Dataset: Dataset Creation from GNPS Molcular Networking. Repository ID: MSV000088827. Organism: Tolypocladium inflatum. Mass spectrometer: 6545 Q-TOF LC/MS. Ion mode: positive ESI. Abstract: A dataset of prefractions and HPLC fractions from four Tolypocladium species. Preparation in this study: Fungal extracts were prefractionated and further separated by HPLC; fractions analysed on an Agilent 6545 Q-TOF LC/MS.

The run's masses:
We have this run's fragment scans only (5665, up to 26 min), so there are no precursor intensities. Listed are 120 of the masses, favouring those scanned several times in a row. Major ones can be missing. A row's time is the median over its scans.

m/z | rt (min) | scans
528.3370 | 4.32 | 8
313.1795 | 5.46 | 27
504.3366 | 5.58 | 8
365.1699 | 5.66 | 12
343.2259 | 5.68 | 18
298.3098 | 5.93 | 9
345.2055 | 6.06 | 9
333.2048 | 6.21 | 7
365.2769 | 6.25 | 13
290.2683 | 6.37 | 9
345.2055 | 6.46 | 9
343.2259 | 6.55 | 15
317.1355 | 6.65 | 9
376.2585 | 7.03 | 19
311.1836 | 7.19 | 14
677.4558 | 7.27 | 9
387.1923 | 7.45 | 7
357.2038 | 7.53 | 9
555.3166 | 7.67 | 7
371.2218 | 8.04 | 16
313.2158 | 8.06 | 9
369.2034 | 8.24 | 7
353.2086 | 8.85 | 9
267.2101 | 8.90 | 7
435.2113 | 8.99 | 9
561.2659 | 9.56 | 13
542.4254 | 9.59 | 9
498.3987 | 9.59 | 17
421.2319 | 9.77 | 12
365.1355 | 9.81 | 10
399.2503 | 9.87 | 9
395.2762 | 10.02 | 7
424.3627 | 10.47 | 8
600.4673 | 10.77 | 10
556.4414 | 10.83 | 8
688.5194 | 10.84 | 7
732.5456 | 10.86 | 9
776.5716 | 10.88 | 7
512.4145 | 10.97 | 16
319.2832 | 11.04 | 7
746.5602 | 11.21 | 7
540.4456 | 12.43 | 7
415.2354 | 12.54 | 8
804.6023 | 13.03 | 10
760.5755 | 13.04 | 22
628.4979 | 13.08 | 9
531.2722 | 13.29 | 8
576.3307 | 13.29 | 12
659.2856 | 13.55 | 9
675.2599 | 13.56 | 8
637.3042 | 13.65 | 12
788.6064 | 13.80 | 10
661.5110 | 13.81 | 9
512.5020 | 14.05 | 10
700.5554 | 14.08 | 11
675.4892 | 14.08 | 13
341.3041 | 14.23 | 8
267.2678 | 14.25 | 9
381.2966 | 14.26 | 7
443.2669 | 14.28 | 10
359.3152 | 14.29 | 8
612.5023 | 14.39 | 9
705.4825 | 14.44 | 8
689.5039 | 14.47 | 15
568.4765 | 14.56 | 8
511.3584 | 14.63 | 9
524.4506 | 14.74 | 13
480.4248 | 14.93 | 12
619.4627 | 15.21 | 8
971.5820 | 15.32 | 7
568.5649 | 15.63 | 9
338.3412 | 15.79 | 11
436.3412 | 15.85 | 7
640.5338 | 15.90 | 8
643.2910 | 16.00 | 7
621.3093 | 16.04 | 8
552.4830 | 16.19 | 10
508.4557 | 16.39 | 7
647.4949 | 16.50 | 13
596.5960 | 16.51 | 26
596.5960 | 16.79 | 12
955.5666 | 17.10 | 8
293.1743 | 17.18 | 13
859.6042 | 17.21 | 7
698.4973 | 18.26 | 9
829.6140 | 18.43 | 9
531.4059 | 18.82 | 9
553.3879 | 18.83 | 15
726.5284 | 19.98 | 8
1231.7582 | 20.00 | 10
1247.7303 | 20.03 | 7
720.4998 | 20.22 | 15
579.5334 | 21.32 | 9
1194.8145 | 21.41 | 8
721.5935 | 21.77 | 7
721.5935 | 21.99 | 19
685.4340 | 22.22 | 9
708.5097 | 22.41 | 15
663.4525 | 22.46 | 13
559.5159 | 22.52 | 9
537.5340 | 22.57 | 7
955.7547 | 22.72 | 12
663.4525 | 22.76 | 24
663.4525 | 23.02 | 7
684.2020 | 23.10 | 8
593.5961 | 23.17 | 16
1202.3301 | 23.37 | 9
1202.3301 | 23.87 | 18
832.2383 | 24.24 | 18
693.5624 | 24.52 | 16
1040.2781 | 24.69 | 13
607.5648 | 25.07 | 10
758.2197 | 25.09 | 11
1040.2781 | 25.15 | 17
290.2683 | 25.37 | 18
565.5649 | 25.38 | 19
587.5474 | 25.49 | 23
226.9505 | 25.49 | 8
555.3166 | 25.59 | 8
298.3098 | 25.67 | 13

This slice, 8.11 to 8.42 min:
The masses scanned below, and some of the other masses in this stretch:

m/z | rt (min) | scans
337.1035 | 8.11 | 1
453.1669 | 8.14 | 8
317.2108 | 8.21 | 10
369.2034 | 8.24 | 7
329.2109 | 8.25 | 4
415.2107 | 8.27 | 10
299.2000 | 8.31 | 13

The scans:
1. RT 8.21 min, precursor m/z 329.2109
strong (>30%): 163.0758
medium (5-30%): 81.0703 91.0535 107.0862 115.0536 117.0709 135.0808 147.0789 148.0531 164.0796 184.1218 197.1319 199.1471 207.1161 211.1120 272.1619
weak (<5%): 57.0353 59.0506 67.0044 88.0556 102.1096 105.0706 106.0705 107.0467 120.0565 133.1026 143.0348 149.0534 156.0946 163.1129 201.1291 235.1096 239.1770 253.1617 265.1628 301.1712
Ion formula C21H29O3+; adduct and structure open.
Peak formulas, by exact mass:
  81.0703: C6H9+
  91.0535: C7H7+
  107.0862: C8H11+
  115.0536: C9H7+
  135.0808: C9H11O+ (C12H18O2 lost)
  163.0758: C10H11O2+ (C11H18O lost)
  197.1319: C15H17+ (C6H12O3 lost)
  199.1471: C15H19+ (C6H10O3 lost)
  211.1120: C15H15O+ (C6H14O2 lost)

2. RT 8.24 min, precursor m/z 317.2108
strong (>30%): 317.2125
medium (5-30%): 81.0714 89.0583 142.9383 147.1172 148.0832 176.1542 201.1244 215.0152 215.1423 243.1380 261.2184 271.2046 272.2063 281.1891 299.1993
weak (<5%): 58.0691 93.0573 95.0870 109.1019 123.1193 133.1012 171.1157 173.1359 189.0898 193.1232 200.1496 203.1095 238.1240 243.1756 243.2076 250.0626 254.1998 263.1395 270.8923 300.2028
Ion C20H29O3+, likely [M+H]+ of C20H28O3; structure open.

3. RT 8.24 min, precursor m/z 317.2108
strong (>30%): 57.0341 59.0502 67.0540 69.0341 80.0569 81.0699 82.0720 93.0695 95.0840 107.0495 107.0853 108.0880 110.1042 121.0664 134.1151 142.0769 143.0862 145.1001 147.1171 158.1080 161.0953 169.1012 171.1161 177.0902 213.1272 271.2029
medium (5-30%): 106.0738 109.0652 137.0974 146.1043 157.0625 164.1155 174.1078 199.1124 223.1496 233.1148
Ion formula C20H29O3+; adduct and structure open.
Peak formulas, by exact mass:
  57.0341: C3H5O+
  67.0540: C5H7+
  69.0341: C4H5O+
  81.0699: C6H9+
  93.0695: C7H9+
  107.0495: C7H7O+
  107.0853: C8H11+
  109.0652: C7H9O+
  142.0769: C11H10+•
  143.0862: C11H11+ (C9H18O3 lost)
  145.1001: C11H13+ (C9H16O3 lost)
  147.1171: C11H15+ (C9H14O3 lost)
  158.1080: C12H14+•
  161.0953: C11H13O+ (C9H16O2 lost)
  169.1012: C13H13+ (C7H16O3 lost)
  171.1161: C13H15+ (C7H14O3 lost)
  177.0902: C11H13O2+ (C9H16O lost)
  199.1124: C14H15O+ (C6H14O2 lost)
  213.1272: C15H17O+ (C5H12O2 lost)

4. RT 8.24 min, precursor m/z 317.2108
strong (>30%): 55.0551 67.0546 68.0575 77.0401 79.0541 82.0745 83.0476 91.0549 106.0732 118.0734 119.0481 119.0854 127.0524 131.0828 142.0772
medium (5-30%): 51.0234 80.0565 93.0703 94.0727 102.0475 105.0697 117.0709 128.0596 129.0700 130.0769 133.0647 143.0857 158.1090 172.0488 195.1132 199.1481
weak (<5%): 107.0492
Ion C20H29O3+, likely [M+H]+ of C20H28O3; structure open.
Peak formulas, by exact mass:
  51.0234: C4H3+
  55.0551: C4H7+
  67.0546: C5H7+
  79.0541: C6H7+
  91.0549: C7H7+
  93.0703: C7H9+
  105.0697: C8H9+
  107.0492: C7H7O+
  119.0481: C8H7O+ (C12H22O2 lost)
  119.0854: C9H11+ (C11H18O3 lost)
  129.0700: C10H9+ (C10H20O3 lost)
  130.0769: C10H10+•
  133.0647: C9H9O+ (C11H20O2 lost)
  142.0772: C11H10+•
  143.0857: C11H11+ (C9H18O3 lost)
  199.1481: C15H19+ (C5H10O3 lost)
Candidates, with the chance of each:
  PGI2, CCCCCC(O)C=CC1C(O)CC2OC(=CCCCC(=O)O)CC21 as [M+H-2H2O]+ 9%
  15-deoxy-PGJ2, CCCCCC=CC=C1C(=O)C=CC1CC=CCCCC(=O)O as [M+H]+ 5%
  Prostaglandin H2, CCCCCC(O)C=CC1C2CC(OO2)C1CC=CCCCC(=O)O as [M+H-2H2O]+ 4%
  none of these 82%

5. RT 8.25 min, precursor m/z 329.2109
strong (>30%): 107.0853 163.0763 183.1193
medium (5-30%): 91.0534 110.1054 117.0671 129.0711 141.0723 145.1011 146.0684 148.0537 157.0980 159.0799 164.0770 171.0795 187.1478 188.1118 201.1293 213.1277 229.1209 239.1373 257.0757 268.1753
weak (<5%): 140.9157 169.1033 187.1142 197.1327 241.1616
Ion formula probably C21H29O3+.

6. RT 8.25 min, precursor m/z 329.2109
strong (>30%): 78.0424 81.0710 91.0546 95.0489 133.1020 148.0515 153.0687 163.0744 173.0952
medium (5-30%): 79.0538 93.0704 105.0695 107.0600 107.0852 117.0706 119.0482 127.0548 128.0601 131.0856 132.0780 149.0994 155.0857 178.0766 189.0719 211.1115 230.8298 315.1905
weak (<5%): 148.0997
[M+H]+ of C21H28O3; best candidate, uncertain: Pyrethrin I, C=CC=CCC1=C(C)C(OC(=O)C2C(C=C(C)C)C2(C)C)CC1=O.
Peak formulas, by exact mass:
  79.0538: C6H7+
  91.0546: C7H7+
  93.0704: C7H9+
  95.0489: C6H7O+
  105.0695: C8H9+
  107.0852: C8H11+
  117.0706: C9H9+
  119.0482: C8H7O+
  127.0548: C10H7+
  131.0856: C10H11+ (C11H18O3 lost)
  148.0515: C9H8O2+•
  153.0687: C12H9+ (C9H20O3 lost)
  155.0857: C12H11+ (C9H18O3 lost)
  163.0744: C10H11O2+ (C11H18O lost)
  173.0952: C12H13O+ (C9H16O2 lost)
  178.0766: C14H10+•
  211.1115: C15H15O+ (C6H14O2 lost)
Candidates for C21H28O3 [M+H]+, with the chance of each:
  Pyrethrin I, C=CC=CCC1=C(C)C(OC(=O)C2C(C=C(C)C)C2(C)C)CC1=O 57%
  CC(C)=CC1C(C(=O)OC2CC(=O)C(C3C=CCC3)=C2C)C1(C)C 9%
  CC=CC=CC1=C(C)C(OC(=O)C2C(C=C(C)C)C2(C)C)CC1=O 8%
  none of these 26%

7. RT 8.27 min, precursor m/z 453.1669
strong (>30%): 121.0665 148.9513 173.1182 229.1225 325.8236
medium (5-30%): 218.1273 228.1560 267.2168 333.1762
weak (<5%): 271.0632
Ion formula probably C24H30KO6+. Another ion of the same compound would help confirm this. Much of the strong signal is not assigned to this ion.

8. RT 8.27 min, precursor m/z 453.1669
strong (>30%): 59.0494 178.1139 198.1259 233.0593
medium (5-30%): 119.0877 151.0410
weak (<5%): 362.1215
Ion formula probably C24H30KO6+. Another ion of the same compound would help confirm this.
Peak formulas, by exact mass:
  59.0494: C3H7O+
  233.0593: C16H9O2+

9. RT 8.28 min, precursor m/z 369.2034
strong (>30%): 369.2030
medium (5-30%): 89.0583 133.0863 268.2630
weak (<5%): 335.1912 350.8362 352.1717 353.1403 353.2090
Ion formula probably C21H30NaO4+. A better scan would help confirm this.

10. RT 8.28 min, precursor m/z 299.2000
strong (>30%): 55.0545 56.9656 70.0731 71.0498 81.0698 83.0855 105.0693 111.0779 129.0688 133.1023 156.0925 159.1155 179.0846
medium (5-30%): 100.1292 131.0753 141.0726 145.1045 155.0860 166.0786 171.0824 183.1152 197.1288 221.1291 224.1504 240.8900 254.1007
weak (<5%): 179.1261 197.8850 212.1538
Ion C20H27O2+, likely [M+H]+ of C20H26O2; structure open.

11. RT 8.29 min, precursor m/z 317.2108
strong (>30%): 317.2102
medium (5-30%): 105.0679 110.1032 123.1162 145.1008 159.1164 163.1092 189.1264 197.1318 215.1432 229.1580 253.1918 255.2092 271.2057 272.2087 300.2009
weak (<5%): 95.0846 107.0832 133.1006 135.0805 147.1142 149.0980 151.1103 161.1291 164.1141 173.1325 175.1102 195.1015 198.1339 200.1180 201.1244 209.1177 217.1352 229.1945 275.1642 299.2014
Ion C20H29O3+, likely [M+H]+ of C20H28O3; structure open.

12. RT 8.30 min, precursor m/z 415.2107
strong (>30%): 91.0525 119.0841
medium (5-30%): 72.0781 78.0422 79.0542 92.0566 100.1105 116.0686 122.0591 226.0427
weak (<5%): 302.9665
Ion formula C24H31O6+; adduct and structure open.

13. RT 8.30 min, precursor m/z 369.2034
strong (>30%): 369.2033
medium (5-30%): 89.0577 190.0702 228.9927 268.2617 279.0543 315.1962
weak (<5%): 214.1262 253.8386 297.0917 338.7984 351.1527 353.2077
Ion formula probably C21H30NaO4+.

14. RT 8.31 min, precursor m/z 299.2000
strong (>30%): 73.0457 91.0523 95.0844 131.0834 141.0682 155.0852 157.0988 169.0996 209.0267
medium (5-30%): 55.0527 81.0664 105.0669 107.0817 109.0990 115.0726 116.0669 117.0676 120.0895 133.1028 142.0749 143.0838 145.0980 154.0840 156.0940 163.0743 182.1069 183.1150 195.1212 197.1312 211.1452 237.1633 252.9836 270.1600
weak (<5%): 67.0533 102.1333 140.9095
Ion formula C20H27O2+; adduct and structure open. Much of the strong signal is not assigned to this ion.

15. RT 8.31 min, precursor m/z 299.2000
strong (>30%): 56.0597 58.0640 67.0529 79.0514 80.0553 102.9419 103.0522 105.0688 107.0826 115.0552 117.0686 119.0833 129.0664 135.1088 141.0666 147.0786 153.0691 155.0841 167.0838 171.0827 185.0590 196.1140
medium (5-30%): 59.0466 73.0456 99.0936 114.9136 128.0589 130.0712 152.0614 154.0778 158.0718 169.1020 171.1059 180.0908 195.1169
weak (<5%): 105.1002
Ion formula probably C20H27O2+. Much of the strong signal is not assigned to this ion.

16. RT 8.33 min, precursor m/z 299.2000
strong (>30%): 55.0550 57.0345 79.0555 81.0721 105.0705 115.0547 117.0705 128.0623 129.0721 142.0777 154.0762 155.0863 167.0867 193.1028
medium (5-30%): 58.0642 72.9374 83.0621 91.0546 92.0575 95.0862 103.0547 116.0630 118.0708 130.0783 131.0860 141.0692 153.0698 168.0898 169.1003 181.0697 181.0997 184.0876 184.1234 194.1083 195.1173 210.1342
Ion formula C20H27O2+; adduct and structure open. A better scan would help confirm this.

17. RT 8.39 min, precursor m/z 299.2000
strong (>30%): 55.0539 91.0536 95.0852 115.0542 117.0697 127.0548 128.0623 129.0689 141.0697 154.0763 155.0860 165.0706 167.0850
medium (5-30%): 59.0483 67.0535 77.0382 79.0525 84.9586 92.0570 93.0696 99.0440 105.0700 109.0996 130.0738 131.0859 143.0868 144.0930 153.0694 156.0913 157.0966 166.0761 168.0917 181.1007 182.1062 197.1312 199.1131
Ion formula C20H27O2+; adduct and structure open.
Peak formulas, by exact mass:
  55.0539: C4H7+
  59.0483: C3H7O+
  67.0535: C5H7+
  77.0382: C6H5+
  91.0536: C7H7+
  93.0696: C7H9+
  95.0852: C7H11+
  99.0440: C5H7O2+
  105.0700: C8H9+ (C12H18O2 lost)
  115.0542: C9H7+ (C11H20O2 lost)
  117.0697: C9H9+ (C11H18O2 lost)
  127.0548: C10H7+ (C10H20O2 lost)
  128.0623: C10H8+•
  129.0689: C10H9+ (C10H18O2 lost)
  131.0859: C10H11+ (C10H16O2 lost)
  141.0697: C11H9+ (C9H18O2 lost)
  144.0930: C11H12+•
  153.0694: C12H9+ (C8H18O2 lost)
  155.0860: C12H11+ (C8H16O2 lost)
  167.0850: C13H11+ (C7H16O2 lost)
  181.1007: C14H13+ (C6H14O2 lost)
  197.1312: C15H17+ (C5H10O2 lost)

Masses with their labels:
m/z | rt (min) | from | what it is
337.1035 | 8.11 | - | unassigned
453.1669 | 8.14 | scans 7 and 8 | tentatively C24H30KO6+ (the spectrum may be mixed)
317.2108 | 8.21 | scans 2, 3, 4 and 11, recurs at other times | probably C20H28O3 [M+H]+ (perhaps background, or a peak's tail)
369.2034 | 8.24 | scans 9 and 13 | tentatively C21H30NaO4+
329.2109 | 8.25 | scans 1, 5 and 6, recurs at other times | tentatively Pyrethrin I, C21H28O3 [M+H]+ (perhaps background, or a peak's tail)
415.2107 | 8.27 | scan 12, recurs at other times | probably C24H31O6+ (perhaps background, or a peak's tail)
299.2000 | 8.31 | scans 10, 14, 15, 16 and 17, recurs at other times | probably C20H26O2 [M+H]+ (perhaps background, or a peak's tail)